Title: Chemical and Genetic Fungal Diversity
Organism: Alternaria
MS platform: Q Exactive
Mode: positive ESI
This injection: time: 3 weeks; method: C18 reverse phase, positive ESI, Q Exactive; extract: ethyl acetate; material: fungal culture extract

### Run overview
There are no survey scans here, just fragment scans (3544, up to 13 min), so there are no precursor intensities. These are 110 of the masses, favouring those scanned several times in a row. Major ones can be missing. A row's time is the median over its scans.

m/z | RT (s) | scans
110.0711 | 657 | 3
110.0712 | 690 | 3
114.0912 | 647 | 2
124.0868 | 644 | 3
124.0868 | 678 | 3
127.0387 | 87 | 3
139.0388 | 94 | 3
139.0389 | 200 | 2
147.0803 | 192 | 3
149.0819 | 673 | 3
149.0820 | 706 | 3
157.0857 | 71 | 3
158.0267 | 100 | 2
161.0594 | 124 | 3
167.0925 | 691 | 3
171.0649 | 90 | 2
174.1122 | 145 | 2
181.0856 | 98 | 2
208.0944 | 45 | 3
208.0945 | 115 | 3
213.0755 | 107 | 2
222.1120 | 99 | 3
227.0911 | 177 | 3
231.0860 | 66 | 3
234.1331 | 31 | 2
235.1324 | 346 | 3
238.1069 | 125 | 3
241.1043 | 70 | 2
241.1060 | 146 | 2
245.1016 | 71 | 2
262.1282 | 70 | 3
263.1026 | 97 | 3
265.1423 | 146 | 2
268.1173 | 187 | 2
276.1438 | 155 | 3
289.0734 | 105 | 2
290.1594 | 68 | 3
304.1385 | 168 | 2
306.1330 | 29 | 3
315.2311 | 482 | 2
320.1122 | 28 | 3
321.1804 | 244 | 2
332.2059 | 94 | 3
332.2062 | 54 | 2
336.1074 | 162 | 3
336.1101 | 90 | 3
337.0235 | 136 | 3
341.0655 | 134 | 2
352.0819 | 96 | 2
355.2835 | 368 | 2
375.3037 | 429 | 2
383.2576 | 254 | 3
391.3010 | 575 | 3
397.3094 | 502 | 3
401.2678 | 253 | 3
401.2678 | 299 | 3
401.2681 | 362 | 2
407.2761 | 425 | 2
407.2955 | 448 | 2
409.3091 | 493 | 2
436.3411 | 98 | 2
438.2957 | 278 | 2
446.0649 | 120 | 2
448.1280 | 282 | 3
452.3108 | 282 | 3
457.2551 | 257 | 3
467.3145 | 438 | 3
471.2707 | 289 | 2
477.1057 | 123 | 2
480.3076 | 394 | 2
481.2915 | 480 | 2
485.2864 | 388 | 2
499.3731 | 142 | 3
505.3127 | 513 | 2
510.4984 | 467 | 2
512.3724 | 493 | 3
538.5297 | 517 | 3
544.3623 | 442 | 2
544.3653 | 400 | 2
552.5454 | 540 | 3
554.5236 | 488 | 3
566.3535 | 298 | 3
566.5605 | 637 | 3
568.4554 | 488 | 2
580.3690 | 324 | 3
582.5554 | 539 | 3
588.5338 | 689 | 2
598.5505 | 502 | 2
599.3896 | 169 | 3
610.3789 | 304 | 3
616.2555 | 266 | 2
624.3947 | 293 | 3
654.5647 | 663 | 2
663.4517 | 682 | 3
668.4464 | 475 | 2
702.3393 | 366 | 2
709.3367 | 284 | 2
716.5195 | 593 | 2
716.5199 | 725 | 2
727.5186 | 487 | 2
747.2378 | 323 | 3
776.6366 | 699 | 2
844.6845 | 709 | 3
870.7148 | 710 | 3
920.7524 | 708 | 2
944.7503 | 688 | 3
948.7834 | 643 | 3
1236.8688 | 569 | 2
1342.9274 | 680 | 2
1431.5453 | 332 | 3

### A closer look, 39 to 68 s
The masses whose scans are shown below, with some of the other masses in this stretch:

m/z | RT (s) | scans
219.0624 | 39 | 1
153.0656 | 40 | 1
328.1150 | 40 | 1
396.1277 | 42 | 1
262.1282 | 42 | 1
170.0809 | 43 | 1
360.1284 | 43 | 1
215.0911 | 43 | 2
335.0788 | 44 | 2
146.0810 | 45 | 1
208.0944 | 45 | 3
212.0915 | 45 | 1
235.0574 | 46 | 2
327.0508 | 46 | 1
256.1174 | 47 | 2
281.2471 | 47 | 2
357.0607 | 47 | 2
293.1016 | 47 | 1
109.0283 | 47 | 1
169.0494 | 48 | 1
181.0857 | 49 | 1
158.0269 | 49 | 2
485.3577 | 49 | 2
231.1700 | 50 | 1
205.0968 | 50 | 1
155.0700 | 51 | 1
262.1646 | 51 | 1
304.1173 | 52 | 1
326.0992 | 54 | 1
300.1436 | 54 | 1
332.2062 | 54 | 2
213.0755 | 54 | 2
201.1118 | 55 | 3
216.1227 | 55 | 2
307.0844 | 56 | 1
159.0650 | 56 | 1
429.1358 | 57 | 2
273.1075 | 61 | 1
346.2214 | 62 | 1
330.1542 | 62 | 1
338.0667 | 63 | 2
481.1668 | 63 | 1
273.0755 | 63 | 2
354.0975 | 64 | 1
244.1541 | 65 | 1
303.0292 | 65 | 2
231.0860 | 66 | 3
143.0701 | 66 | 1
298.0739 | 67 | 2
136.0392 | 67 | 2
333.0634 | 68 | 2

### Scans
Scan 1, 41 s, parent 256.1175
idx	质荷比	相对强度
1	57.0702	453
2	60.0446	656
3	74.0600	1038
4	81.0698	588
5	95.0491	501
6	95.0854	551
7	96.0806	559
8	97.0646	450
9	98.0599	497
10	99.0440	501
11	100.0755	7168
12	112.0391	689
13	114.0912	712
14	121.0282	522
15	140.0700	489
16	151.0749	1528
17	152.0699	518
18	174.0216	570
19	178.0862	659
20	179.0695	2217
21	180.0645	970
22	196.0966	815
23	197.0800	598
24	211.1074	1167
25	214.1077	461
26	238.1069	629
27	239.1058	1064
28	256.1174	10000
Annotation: Composition C12H18NO5+; not identified further. (p = 0.99).
Structure candidates for C12H17NO5 [M+H]+, most likely first:
  Rubrobramide, CC(C)CC12NC(=O)C3(O)C(=O)CC(C)(OC13)O2: 0.10
  CCC(C)C12NC(=O)C3(O)C(=O)CC(C)(OC31)O2: 0.03
  not listed: 0.87
Peak formulas, by exact mass:
  256.1174 C12H18NO5+ (precursor)
  238.1069 C12H16NO4+ loss of H2O
  214.1077 C10H16NO4+ loss of C2H2O
  197.0800 C10H13O4+ loss of C2H5NO
  196.0966 C10H14NO3+ loss of C2H4O2
  180.0645 C9H10NO3+ loss of C3H8O2
  179.0695 C10H11O3+ loss of C2H7NO2
  178.0862 C10H12NO2+ loss of C2H6O3
  152.0699 C8H10NO2+
  151.0749 C9H11O2+
  140.0700 C7H10NO2+
  121.0282 C7H5O2+
  114.0912 C6H12NO+
  112.0391 C5H6NO2+
  100.0755 C5H10NO+
  99.0440 C5H7O2+
  98.0599 C5H8NO+
  97.0646 C6H9O+
  96.0806 C6H10N+
  95.0854 C7H11+
  95.0491 C6H7O+
  81.0698 C6H9+
  74.0600 C3H8NO+
  60.0446 C2H6NO+
  57.0702 C4H9+

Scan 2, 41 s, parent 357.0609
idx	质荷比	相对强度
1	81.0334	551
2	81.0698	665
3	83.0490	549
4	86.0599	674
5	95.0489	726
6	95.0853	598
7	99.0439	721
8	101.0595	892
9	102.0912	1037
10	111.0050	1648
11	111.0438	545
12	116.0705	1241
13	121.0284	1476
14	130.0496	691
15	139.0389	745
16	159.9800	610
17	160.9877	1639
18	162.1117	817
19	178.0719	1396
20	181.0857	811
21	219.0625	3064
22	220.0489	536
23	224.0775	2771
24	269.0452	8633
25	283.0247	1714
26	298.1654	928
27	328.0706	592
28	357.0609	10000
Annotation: Fragments with one fitting formula: 139.0389 C7H7O3+, 130.0496 C5H8NO3+, 116.0705 C5H10NO2+, 111.0438 C6H7O2+, 102.0912 C5H12NO+, 101.0595 C5H9O2+, 99.0439 C5H7O2+, 95.0853 C7H11+, 95.0489 C6H7O+, 86.0599 C4H8NO+, 83.0490 C5H7O+, 81.0698 C6H9+, 81.0334 C5H5O+.

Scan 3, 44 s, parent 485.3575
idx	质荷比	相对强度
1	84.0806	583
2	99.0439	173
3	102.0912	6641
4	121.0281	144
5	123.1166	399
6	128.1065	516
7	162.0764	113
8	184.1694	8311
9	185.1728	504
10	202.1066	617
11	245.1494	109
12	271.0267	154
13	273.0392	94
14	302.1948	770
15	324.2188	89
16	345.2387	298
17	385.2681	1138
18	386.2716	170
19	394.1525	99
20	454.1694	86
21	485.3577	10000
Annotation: Likely formula C26H48N2O6 ([M+H]+, ion C26H49N2O6+). (p = 0.98). Likely class: Piperidines.
Structure candidates for C26H48N2O6 [M+H]+, most likely first:
  CC1(C)CC(OC(=O)CCC(=O)OC2CC(C)(C)N(CCO)C(C)(C)C2)CC(C)(C)N1CCO: 0.49
  CCON1C(C)(C)CC(OC(=O)CCC(=O)OC2CC(C)(C)N(OCC)C(C)(C)C2)CC1(C)C: 0.05
  not listed: 0.46
Peak formulas, by exact mass:
  485.3577 C26H49N2O6+ (precursor)
  385.2681 C20H37N2O5+
  302.1948 C15H28NO5+
  202.1066 C9H16NO4+
  184.1694 C11H22NO+
  128.1065 C7H14NO+
  123.1166 C9H15+
  102.0912 C5H12NO+
  84.0806 C5H10N+

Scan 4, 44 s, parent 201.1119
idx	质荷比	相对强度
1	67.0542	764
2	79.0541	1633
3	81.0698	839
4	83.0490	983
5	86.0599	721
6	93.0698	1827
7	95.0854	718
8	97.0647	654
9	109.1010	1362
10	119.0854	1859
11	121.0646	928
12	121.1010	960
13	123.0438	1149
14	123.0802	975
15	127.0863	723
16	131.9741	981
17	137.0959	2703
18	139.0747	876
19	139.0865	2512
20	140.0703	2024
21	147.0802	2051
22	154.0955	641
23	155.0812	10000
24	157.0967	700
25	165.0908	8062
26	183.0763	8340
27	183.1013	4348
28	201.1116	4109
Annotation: Likely formula C10H16O4 ([M+H]+, ion C10H17O4+). (p = 0.88).
Peak formulas, by exact mass:
  201.1116 C10H17O4+ (precursor)
  183.1013 C10H15O3+ loss of H2O
  165.0908 C10H13O2+ loss of 2 H2O
  147.0802 C10H11O+ loss of 3 H2O
  139.0747 C8H11O2+ loss of C2H6O2
  137.0959 C9H13O+ loss of CH2O2 + H2O
  123.0802 C8H11O+ loss of C2H6O3
  123.0438 C7H7O2+
  121.0646 C8H9O+
  119.0854 C9H11+
  109.1010 C8H13+ loss of C2H4O4
  97.0647 C6H9O+
  95.0854 C7H11+
  93.0698 C7H9+
  83.0490 C5H7O+
  81.0698 C6H9+
  79.0541 C6H7+
  67.0542 C5H7+

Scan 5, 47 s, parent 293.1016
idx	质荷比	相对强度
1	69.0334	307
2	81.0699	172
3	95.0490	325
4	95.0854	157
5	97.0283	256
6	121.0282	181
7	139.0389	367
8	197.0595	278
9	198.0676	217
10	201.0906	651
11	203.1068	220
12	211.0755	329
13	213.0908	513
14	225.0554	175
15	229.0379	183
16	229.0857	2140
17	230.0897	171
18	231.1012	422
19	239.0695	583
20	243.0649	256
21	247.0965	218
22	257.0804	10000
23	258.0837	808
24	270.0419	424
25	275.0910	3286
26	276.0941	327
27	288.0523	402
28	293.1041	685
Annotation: C15H16O6, [M+H]+: Altenuene or an isomer (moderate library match). COc1cc(O)c2c(c1)C1=CC(O)C(O)CC1(C)OC2=O.
Peak formulas, by exact mass:
  293.1041 C15H17O6+ (precursor)
  275.0910 C15H15O5+ loss of H2O
  257.0804 C15H13O4+ loss of 2 H2O
  239.0695 C15H11O3+ loss of 3 H2O
  231.1012 C14H15O3+ loss of CH2O3
  229.0857 C14H13O3+ loss of CH2O2 + H2O
  213.0908 C14H13O2+ loss of CH4O4
  211.0755 C14H11O2+
  203.1068 C13H15O2+ loss of C2H2O4
  201.0906 C13H13O2+ loss of C2H4O4
  69.0334 C4H5O+

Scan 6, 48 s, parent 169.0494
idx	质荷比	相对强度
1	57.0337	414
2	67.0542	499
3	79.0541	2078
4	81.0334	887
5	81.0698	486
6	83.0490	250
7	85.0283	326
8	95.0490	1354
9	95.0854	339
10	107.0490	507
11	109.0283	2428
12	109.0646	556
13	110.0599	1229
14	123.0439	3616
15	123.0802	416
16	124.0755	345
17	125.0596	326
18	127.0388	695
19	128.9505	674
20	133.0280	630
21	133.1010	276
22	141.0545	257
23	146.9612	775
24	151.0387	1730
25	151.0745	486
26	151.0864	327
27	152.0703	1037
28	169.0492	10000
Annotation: Likely formula C8H8O4 ([M+H]+, ion C8H9O4+). (p = 0.80).
Structure candidates for C8H8O4 [M+H]+, most likely first:
  Norcantharidin, O=C1OC(=O)C2C3CCC(O3)C12: 0.09
  5,7,9-trioxatricyclo[6.3.0.02,6]undec-10-en-4-one, O=C1CC2C(O1)OC1OC=CC12: 0.04
  not listed: 0.87
Peak formulas, by exact mass:
  169.0492 C8H9O4+ (precursor)
  151.0387 C8H7O3+ loss of H2O
  141.0545 C7H9O3+ loss of CO
  133.0280 C8H5O2+ loss of 2 H2O
  127.0388 C6H7O3+ loss of C2H2O
  125.0596 C7H9O2+ loss of CO2
  123.0439 C7H7O2+ loss of CH2O2
  109.0283 C6H5O2+ loss of C2H4O2
  107.0490 C7H7O+ loss of CH2O3
  95.0490 C6H7O+ loss of C2H2O3
  85.0283 C4H5O2+ loss of C4H4O2
  83.0490 C5H7O+ loss of C3H2O3
  81.0698 C6H9+ loss of C2O4
  81.0334 C5H5O+ loss of C3H4O3
  79.0541 C6H7+ loss of C2H2O4
  67.0542 C5H7+
  57.0337 C3H5O+

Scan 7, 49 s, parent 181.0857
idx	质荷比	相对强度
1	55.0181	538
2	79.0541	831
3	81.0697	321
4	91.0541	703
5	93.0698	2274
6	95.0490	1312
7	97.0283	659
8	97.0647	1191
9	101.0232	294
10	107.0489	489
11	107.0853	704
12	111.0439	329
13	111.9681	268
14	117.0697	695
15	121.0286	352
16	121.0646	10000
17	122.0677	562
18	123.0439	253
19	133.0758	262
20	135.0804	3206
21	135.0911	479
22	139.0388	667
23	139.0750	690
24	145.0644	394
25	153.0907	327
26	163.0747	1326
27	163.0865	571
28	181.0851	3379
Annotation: Composition C10H13O3+; not identified further. (p = 1.00).
Peak formulas, by exact mass:
  181.0851 C10H13O3+ (precursor)
  163.0747 C10H11O2+ loss of H2O
  139.0750 C8H11O2+ loss of C2H2O
  139.0388 C7H7O3+ loss of C3H6
  135.0804 C9H11O+ loss of CH2O2
  121.0646 C8H9O+ loss of C2H4O2
  117.0697 C9H9+ loss of CH2O2 + H2O
  107.0853 C8H11+ loss of C2H2O3
  107.0489 C7H7O+ loss of C3H6O2
  97.0647 C6H9O+ loss of C4H4O2
  97.0283 C5H5O2+ loss of C5H8O
  95.0490 C6H7O+ loss of C4H6O2
  93.0698 C7H9+ loss of C3H4O3
  91.0541 C7H7+ loss of C3H6O3
  79.0541 C6H7+
  55.0181 C3H3O+

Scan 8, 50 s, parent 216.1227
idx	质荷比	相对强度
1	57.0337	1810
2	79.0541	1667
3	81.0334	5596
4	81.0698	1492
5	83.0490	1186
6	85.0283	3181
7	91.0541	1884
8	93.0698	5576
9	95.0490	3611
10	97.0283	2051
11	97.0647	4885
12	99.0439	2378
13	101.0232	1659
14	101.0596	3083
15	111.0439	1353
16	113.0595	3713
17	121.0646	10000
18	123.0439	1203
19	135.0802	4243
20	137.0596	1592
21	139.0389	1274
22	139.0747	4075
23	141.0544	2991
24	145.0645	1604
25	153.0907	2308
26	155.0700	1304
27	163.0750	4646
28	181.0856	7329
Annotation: Composition C10H18NO4+; not identified further. (p = 1.00).
Peak formulas, by exact mass:
  181.0856 C10H13O3+ loss of H2O + NH3
  163.0750 C10H11O2+ loss of 2 H2O + NH3
  155.0700 C8H11O3+ loss of C2H7NO
  153.0907 C9H13O2+ loss of CH5NO2
  145.0645 C10H9O+
  141.0544 C7H9O3+ loss of C3H9NO
  139.0747 C8H11O2+ loss of C2H7NO2
  139.0389 C7H7O3+
  137.0596 C8H9O2+
  135.0802 C9H11O+
  123.0439 C7H7O2+
  121.0646 C8H9O+
  113.0595 C6H9O2+
  111.0439 C6H7O2+
  101.0596 C5H9O2+
  101.0232 C4H5O3+
  99.0439 C5H7O2+
  97.0647 C6H9O+
  97.0283 C5H5O2+
  95.0490 C6H7O+
  93.0698 C7H9+
  91.0541 C7H7+
  85.0283 C4H5O2+
  83.0490 C5H7O+
  81.0698 C6H9+
  81.0334 C5H5O+
  79.0541 C6H7+
  57.0337 C3H5O+

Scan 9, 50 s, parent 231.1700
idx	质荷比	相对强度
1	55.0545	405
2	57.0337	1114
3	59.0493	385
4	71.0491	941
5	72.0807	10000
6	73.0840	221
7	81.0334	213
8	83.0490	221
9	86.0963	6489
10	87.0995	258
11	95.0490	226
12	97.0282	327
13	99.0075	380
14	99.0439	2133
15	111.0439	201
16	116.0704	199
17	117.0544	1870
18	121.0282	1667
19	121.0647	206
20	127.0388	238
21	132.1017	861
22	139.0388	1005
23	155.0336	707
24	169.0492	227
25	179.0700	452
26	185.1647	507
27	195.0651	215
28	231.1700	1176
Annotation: Likely formula C11H22N2O3 ([M+H]+, ion C11H23N2O3+). (p = 1.00). Likely class: Carboxylic acids and derivatives.
Peak formulas, by exact mass:
  231.1700 C11H23N2O3+ (precursor)
  185.1647 C10H21N2O+ loss of CH2O2
  132.1017 C6H14NO2+ loss of C5H9NO
  121.0282 C7H5O2+
  117.0544 C5H9O3+
  99.0439 C5H7O2+
  86.0963 C5H12N+
  72.0807 C4H10N+
  71.0491 C4H7O+
  57.0337 C3H5O+
  55.0545 C4H7+

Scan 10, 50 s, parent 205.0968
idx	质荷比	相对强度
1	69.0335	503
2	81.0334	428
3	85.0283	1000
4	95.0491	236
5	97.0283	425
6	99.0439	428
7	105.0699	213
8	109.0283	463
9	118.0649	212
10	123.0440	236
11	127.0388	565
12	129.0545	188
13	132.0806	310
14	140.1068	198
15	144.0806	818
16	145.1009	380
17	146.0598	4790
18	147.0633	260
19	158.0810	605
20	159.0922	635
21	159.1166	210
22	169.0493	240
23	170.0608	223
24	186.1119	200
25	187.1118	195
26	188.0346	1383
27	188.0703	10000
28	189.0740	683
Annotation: C11H12N2O2, [M+H]+: Tryptophan or an isomer (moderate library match). NC(Cc1c[nH]c2ccccc12)C(=O)O Could also be O=C(O)CNCc1c[nH]c2ccccc12.
Peak formulas, by exact mass:
  188.0703 C11H10NO2+ loss of NH3
  159.0922 C10H11N2+ loss of CH2O2
  146.0598 C9H8NO+ loss of C2H5NO
  144.0806 C10H10N+ loss of CH3NO2
  132.0806 C9H10N+ loss of C2H3NO2
  118.0649 C8H8N+ loss of C3H5NO2

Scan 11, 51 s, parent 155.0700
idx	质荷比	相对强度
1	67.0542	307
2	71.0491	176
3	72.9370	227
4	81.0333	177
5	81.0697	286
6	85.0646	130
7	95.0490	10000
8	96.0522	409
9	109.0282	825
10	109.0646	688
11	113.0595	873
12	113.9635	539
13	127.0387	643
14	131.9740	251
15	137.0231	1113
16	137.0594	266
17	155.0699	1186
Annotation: Composition C8H11O3+; not identified further. (p = 0.99).
Peak formulas, by exact mass:
  155.0699 C8H11O3+ (precursor)
  127.0387 C6H7O3+ loss of C2H4
  113.0595 C6H9O2+ loss of C2H2O
  109.0646 C7H9O+ loss of CH2O2
  109.0282 C6H5O2+ loss of C2H6O
  95.0490 C6H7O+ loss of C2H4O2

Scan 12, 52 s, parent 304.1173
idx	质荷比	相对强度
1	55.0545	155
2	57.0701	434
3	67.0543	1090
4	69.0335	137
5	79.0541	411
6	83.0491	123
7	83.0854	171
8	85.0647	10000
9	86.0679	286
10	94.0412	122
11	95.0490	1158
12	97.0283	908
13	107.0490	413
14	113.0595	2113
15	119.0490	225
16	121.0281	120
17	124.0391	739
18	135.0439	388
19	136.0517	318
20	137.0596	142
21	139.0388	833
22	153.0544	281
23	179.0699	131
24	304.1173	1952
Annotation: Composition C16H18NO5+; not identified further. This ion alone may not settle the call. (p = 0.93).
Peak formulas, by exact mass:
  304.1173 C16H18NO5+ (precursor)
  139.0388 C7H7O3+
  124.0391 C6H6NO2+
  113.0595 C6H9O2+
  107.0490 C7H7O+
  97.0283 C5H5O2+
  95.0490 C6H7O+
  85.0647 C5H9O+
  79.0541 C6H7+
  67.0543 C5H7+
  57.0701 C4H9+

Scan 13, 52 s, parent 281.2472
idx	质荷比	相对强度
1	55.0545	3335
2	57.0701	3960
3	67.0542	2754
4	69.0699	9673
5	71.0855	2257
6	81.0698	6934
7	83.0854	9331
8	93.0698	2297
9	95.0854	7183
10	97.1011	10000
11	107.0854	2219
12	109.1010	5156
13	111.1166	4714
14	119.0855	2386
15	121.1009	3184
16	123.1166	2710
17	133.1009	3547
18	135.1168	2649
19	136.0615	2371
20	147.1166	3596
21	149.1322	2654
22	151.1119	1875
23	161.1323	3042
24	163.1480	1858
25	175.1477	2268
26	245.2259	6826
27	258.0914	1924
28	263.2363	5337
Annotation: Composition C18H33O2+; not identified further. (p = 1.00). Likely class: Fatty Acyls.
Peak formulas, by exact mass:
  263.2363 C18H31O+ loss of H2O
  245.2259 C18H29+ loss of 2 H2O
  163.1480 C12H19+
  151.1119 C10H15O+
  149.1322 C11H17+
  147.1166 C11H15+
  135.1168 C10H15+
  133.1009 C10H13+
  123.1166 C9H15+
  119.0855 C9H11+
  111.1166 C8H15+
  109.1010 C8H13+
  107.0854 C8H11+
  97.1011 C7H13+
  95.0854 C7H11+
  93.0698 C7H9+
  83.0854 C6H11+
  81.0698 C6H9+
  71.0855 C5H11+
  69.0699 C5H9+
  67.0542 C5H7+
  57.0701 C4H9+
  55.0545 C4H7+

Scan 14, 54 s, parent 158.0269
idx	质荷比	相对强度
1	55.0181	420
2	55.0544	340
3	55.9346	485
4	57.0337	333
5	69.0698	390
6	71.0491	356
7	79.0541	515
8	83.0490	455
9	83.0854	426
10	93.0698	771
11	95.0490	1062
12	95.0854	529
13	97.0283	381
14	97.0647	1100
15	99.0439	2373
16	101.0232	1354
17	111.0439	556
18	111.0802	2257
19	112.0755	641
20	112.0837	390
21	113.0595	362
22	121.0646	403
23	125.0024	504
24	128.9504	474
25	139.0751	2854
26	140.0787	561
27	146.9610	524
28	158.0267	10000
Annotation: Fragments with one fitting formula: 111.0439 C6H7O2+, 99.0439 C5H7O2+, 97.0283 C5H5O2+, 95.0490 C6H7O+, 83.0490 C5H7O+, 79.0541 C6H7+, 71.0491 C4H7O+, 57.0337 C3H5O+, 55.0544 C4H7+, 55.0181 C3H3O+.

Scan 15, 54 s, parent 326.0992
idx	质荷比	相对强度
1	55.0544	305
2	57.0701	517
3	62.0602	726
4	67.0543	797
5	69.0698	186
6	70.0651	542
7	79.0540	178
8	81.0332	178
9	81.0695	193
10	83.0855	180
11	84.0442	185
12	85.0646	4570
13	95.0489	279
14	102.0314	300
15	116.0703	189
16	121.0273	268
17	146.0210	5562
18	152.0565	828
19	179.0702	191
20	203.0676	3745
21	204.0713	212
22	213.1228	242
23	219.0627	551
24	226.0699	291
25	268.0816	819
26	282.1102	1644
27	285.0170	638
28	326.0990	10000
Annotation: Likely formula C16H17NO5 ([M+Na]+, ion C16H17NNaO5+). (p = 0.94).
Peak formulas, by exact mass:
  326.0990 C16H17NNaO5+ (precursor)
  282.1102 C15H17NNaO3+ loss of CO2
  226.0699 C10H12NO5+
  219.0627 C10H12NaO4+
  203.0676 C10H12NaO3+
  146.0210 C6H5NNaO2+
  121.0273 C7H5O2+
  102.0314 C5H5NNa+
  95.0489 C6H7O+
  85.0646 C5H9O+
  70.0651 C4H8N+
  67.0543 C5H7+
  62.0602 C2H8NO+
  57.0701 C4H9+
  55.0544 C4H7+

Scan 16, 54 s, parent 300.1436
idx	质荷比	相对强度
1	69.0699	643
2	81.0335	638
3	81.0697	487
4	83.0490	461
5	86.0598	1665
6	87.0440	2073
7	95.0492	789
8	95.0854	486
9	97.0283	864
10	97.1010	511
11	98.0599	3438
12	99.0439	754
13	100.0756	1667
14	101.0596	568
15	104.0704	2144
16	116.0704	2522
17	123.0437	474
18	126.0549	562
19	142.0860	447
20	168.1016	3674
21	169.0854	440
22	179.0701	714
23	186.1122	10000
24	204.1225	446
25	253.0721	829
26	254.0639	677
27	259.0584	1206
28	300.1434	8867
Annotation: Composition C14H22NO6+; not identified further. (p = 0.93).
Peak formulas, by exact mass:
  300.1434 C14H22NO6+ (precursor)
  204.1225 C9H18NO4+ loss of C5H4O2
  186.1122 C9H16NO3+
  179.0701 C10H11O3+
  169.0854 C9H13O3+
  168.1016 C9H14NO2+
  142.0860 C7H12NO2+
  126.0549 C6H8NO2+
  123.0437 C7H7O2+
  116.0704 C5H10NO2+
  104.0704 C4H10NO2+
  101.0596 C5H9O2+
  100.0756 C5H10NO+
  99.0439 C5H7O2+
  98.0599 C5H8NO+
  97.1010 C7H13+
  97.0283 C5H5O2+
  95.0854 C7H11+
  95.0492 C6H7O+
  87.0440 C4H7O2+
  86.0598 C4H8NO+
  83.0490 C5H7O+
  81.0697 C6H9+
  81.0335 C5H5O+
  69.0699 C5H9+

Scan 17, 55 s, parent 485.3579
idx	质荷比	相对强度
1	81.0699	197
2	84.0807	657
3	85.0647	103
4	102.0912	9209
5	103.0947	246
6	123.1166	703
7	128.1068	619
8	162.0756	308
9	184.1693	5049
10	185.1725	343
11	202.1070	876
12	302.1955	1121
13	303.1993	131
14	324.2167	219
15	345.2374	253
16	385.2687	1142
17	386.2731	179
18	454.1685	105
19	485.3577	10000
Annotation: Likely formula C26H48N2O6 ([M+H]+, ion C26H49N2O6+). (p = 0.98).
Structure candidates for C26H48N2O6 [M+H]+, most likely first:
  CC1(C)CC(OC(=O)CCC(=O)OC2CC(C)(C)N(CCO)C(C)(C)C2)CC(C)(C)N1CCO: 0.49
  CCON1C(C)(C)CC(OC(=O)CCC(=O)OC2CC(C)(C)N(OCC)C(C)(C)C2)CC1(C)C: 0.05
  not listed: 0.46
Peak formulas, by exact mass:
  485.3577 C26H49N2O6+ (precursor)
  385.2687 C20H37N2O5+
  302.1955 C15H28NO5+
  202.1070 C9H16NO4+
  184.1693 C11H22NO+
  128.1068 C7H14NO+
  123.1166 C9H15+
  102.0912 C5H12NO+
  84.0807 C5H10N+

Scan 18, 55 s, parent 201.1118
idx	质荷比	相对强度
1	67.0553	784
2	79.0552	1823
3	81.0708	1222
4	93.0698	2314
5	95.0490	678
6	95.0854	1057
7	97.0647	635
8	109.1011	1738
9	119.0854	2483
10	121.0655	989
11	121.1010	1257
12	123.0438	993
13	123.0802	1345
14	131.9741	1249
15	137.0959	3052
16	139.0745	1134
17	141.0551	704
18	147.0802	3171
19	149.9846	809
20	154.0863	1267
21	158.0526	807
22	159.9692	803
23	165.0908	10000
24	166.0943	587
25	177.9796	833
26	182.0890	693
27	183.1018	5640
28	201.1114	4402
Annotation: Composition C10H17O4+; not identified further. (p = 1.00).
Peak formulas, by exact mass:
  201.1114 C10H17O4+ (precursor)
  183.1018 C10H15O3+ loss of H2O
  165.0908 C10H13O2+ loss of 2 H2O
  147.0802 C10H11O+ loss of 3 H2O
  141.0551 C7H9O3+ loss of C3H8O
  139.0745 C8H11O2+ loss of C2H6O2
  137.0959 C9H13O+ loss of CH2O2 + H2O
  123.0802 C8H11O+ loss of C2H6O3
  123.0438 C7H7O2+
  121.0655 C8H9O+
  119.0854 C9H11+
  109.1011 C8H13+ loss of C2H4O4
  97.0647 C6H9O+
  95.0854 C7H11+
  95.0490 C6H7O+
  93.0698 C7H9+

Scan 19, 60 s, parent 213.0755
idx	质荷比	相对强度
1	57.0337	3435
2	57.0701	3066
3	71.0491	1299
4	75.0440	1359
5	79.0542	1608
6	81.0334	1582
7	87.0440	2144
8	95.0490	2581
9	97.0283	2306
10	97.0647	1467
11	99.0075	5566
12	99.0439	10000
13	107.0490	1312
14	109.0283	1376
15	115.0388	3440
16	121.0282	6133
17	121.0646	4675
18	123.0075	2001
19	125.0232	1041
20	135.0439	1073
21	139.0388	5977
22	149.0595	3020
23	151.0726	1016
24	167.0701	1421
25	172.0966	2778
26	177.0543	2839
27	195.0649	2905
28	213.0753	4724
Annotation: Composition C10H13O5+; not identified further. (p = 1.00).
Peak formulas, by exact mass:
  213.0753 C10H13O5+ (precursor)
  195.0649 C10H11O4+ loss of H2O
  177.0543 C10H9O3+ loss of 2 H2O
  167.0701 C9H11O3+ loss of CH2O2
  149.0595 C9H9O2+ loss of CH2O2 + H2O
  139.0388 C7H7O3+ loss of C3H6O2
  135.0439 C8H7O2+ loss of C2H6O3
  125.0232 C6H5O3+ loss of C4H8O2
  121.0646 C8H9O+ loss of C2H4O4
  121.0282 C7H5O2+ loss of C3H8O3
  115.0388 C5H7O3+ loss of C5H6O2
  109.0283 C6H5O2+
  107.0490 C7H7O+
  99.0439 C5H7O2+
  99.0075 C4H3O3+
  97.0647 C6H9O+
  97.0283 C5H5O2+
  95.0490 C6H7O+
  87.0440 C4H7O2+
  81.0334 C5H5O+
  79.0542 C6H7+
  75.0440 C3H7O2+
  71.0491 C4H7O+
  57.0701 C4H9+
  57.0337 C3H5O+

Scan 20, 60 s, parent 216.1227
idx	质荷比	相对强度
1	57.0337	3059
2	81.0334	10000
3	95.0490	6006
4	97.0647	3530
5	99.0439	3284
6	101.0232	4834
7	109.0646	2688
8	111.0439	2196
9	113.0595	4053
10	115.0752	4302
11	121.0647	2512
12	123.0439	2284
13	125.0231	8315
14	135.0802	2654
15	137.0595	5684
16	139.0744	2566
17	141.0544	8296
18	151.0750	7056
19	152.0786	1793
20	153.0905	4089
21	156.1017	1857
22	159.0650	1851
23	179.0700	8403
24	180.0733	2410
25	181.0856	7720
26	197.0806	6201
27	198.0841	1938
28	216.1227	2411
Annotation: Likely formula C10H14O4 ([M+NH4]+, ion C10H18NO4+). (p = 0.99).
Peak formulas, by exact mass:
  216.1227 C10H18NO4+ (precursor)
  181.0856 C10H13O3+ loss of H2O + NH3
  159.0650 C7H11O4+ loss of C3H7N
  156.1017 C8H14NO2+ loss of C2H4O2
  153.0905 C9H13O2+ loss of CH5NO2
  151.0750 C9H11O2+
  141.0544 C7H9O3+ loss of C3H9NO
  139.0744 C8H11O2+ loss of C2H7NO2
  137.0595 C8H9O2+
  135.0802 C9H11O+
  123.0439 C7H7O2+
  121.0647 C8H9O+
  115.0752 C6H11O2+
  113.0595 C6H9O2+
  111.0439 C6H7O2+
  109.0646 C7H9O+
  101.0232 C4H5O3+
  99.0439 C5H7O2+
  97.0647 C6H9O+
  95.0490 C6H7O+
  81.0334 C5H5O+
  57.0337 C3H5O+

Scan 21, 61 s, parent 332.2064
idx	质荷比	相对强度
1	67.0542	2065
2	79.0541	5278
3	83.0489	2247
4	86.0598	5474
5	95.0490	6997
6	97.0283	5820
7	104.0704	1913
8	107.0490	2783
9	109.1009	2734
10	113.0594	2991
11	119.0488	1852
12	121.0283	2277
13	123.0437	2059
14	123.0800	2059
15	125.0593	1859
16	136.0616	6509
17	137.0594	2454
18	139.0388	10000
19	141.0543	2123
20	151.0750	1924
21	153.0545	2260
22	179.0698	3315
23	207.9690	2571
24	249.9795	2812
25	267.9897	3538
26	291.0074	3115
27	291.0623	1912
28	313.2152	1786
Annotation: Best ion formula, uncertain: C16H30NO6+. A better scan would help confirm this. (p = 0.74).
Peak formulas, by exact mass:
  179.0698 C10H11O3+
  153.0545 C8H9O3+
  151.0750 C9H11O2+
  141.0543 C7H9O3+
  139.0388 C7H7O3+
  137.0594 C8H9O2+
  125.0593 C7H9O2+
  123.0800 C8H11O+
  123.0437 C7H7O2+
  121.0283 C7H5O2+
  119.0488 C8H7O+
  113.0594 C6H9O2+
  109.1009 C8H13+
  107.0490 C7H7O+
  97.0283 C5H5O2+
  95.0490 C6H7O+
  83.0489 C5H7O+
  79.0541 C6H7+
  67.0542 C5H7+

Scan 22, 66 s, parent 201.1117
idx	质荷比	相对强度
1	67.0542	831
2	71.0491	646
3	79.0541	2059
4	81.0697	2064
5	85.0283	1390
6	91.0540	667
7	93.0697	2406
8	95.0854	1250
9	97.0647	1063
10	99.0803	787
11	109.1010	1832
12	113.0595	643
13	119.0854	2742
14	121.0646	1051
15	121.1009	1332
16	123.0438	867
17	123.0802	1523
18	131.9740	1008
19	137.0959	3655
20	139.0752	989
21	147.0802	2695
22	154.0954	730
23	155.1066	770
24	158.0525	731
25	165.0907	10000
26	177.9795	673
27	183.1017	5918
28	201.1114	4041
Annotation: Composition C10H17O4+; not identified further. (p = 1.00).
Peak formulas, by exact mass:
  201.1114 C10H17O4+ (precursor)
  183.1017 C10H15O3+ loss of H2O
  165.0907 C10H13O2+ loss of 2 H2O
  155.1066 C9H15O2+ loss of CH2O2
  147.0802 C10H11O+ loss of 3 H2O
  139.0752 C8H11O2+ loss of C2H6O2
  137.0959 C9H13O+ loss of CH2O2 + H2O
  123.0802 C8H11O+ loss of C2H6O3
  123.0438 C7H7O2+
  121.0646 C8H9O+
  119.0854 C9H11+
  113.0595 C6H9O2+ loss of C4H8O2
  109.1010 C8H13+ loss of C2H4O4
  99.0803 C6H11O+
  97.0647 C6H9O+
  95.0854 C7H11+
  93.0697 C7H9+
  91.0540 C7H7+
  85.0283 C4H5O2+
  81.0697 C6H9+
  79.0541 C6H7+
  71.0491 C4H7O+
  67.0542 C5H7+

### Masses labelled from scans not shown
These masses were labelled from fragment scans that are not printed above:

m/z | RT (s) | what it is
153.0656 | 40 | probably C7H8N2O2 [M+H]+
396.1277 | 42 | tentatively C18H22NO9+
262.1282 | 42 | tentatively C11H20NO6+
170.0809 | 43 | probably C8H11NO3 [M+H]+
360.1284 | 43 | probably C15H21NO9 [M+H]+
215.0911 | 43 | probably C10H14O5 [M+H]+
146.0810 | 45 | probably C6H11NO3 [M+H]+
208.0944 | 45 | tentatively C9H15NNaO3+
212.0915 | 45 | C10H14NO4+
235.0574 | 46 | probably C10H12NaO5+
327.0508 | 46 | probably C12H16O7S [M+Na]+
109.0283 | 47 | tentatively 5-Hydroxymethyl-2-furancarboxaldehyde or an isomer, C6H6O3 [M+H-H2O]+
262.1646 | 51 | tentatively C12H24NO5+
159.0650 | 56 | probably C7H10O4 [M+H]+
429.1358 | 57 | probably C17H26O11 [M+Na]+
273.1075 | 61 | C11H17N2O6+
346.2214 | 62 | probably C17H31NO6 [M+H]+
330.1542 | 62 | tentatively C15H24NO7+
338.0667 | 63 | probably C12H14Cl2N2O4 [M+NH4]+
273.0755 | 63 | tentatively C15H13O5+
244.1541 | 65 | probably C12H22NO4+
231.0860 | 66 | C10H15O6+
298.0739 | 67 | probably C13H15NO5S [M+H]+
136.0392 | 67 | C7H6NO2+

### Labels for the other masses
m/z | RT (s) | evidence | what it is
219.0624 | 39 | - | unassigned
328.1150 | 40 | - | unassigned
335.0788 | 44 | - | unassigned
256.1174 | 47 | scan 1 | C12H18NO5+
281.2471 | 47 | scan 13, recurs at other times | C18H33O2+ (perhaps background, or a peak's tail)
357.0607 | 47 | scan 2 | unassigned
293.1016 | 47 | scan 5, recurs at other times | tentatively Altenuene or an isomer, C15H16O6 [M+H]+ (perhaps background, or a peak's tail)
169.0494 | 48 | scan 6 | probably C8H8O4 [M+H]+
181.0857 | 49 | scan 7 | C10H13O3+
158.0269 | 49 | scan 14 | unassigned
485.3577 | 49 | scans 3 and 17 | probably C26H48N2O6 [M+H]+
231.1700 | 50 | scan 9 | probably C11H22N2O3 [M+H]+
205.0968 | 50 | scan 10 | tentatively Tryptophan or an isomer, C11H12N2O2 [M+H]+
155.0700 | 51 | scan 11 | C8H11O3+
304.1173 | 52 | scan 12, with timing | probably [M+H]+ of the molecule that gives 326.0992 (C16H17NO5)
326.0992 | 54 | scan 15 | probably C16H17NO5 [M+Na]+
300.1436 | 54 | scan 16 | C14H22NO6+
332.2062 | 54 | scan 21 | tentatively C16H30NO6+
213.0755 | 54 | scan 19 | C10H13O5+
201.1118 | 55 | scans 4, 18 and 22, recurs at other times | probably C10H16O4 [M+H]+ (perhaps background, or a peak's tail)
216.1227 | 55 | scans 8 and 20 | probably C10H14O4 [M+NH4]+
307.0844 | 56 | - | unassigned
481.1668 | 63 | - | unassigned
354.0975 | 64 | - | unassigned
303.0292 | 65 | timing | probably [M+H-H2O]+ of the molecule that gives 338.0667 (C12H14Cl2N2O4)
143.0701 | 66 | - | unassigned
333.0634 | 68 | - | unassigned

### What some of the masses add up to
- At 54 s, 2 masses probably come from one molecule, C16H17NO5: 326.0992 [M+Na]+ and 304.1173 [M+H]+.
- At 63 s, 2 masses probably come from one molecule, C12H14Cl2N2O4: 338.0667 [M+NH4]+ and 303.0292 [M+H-H2O]+.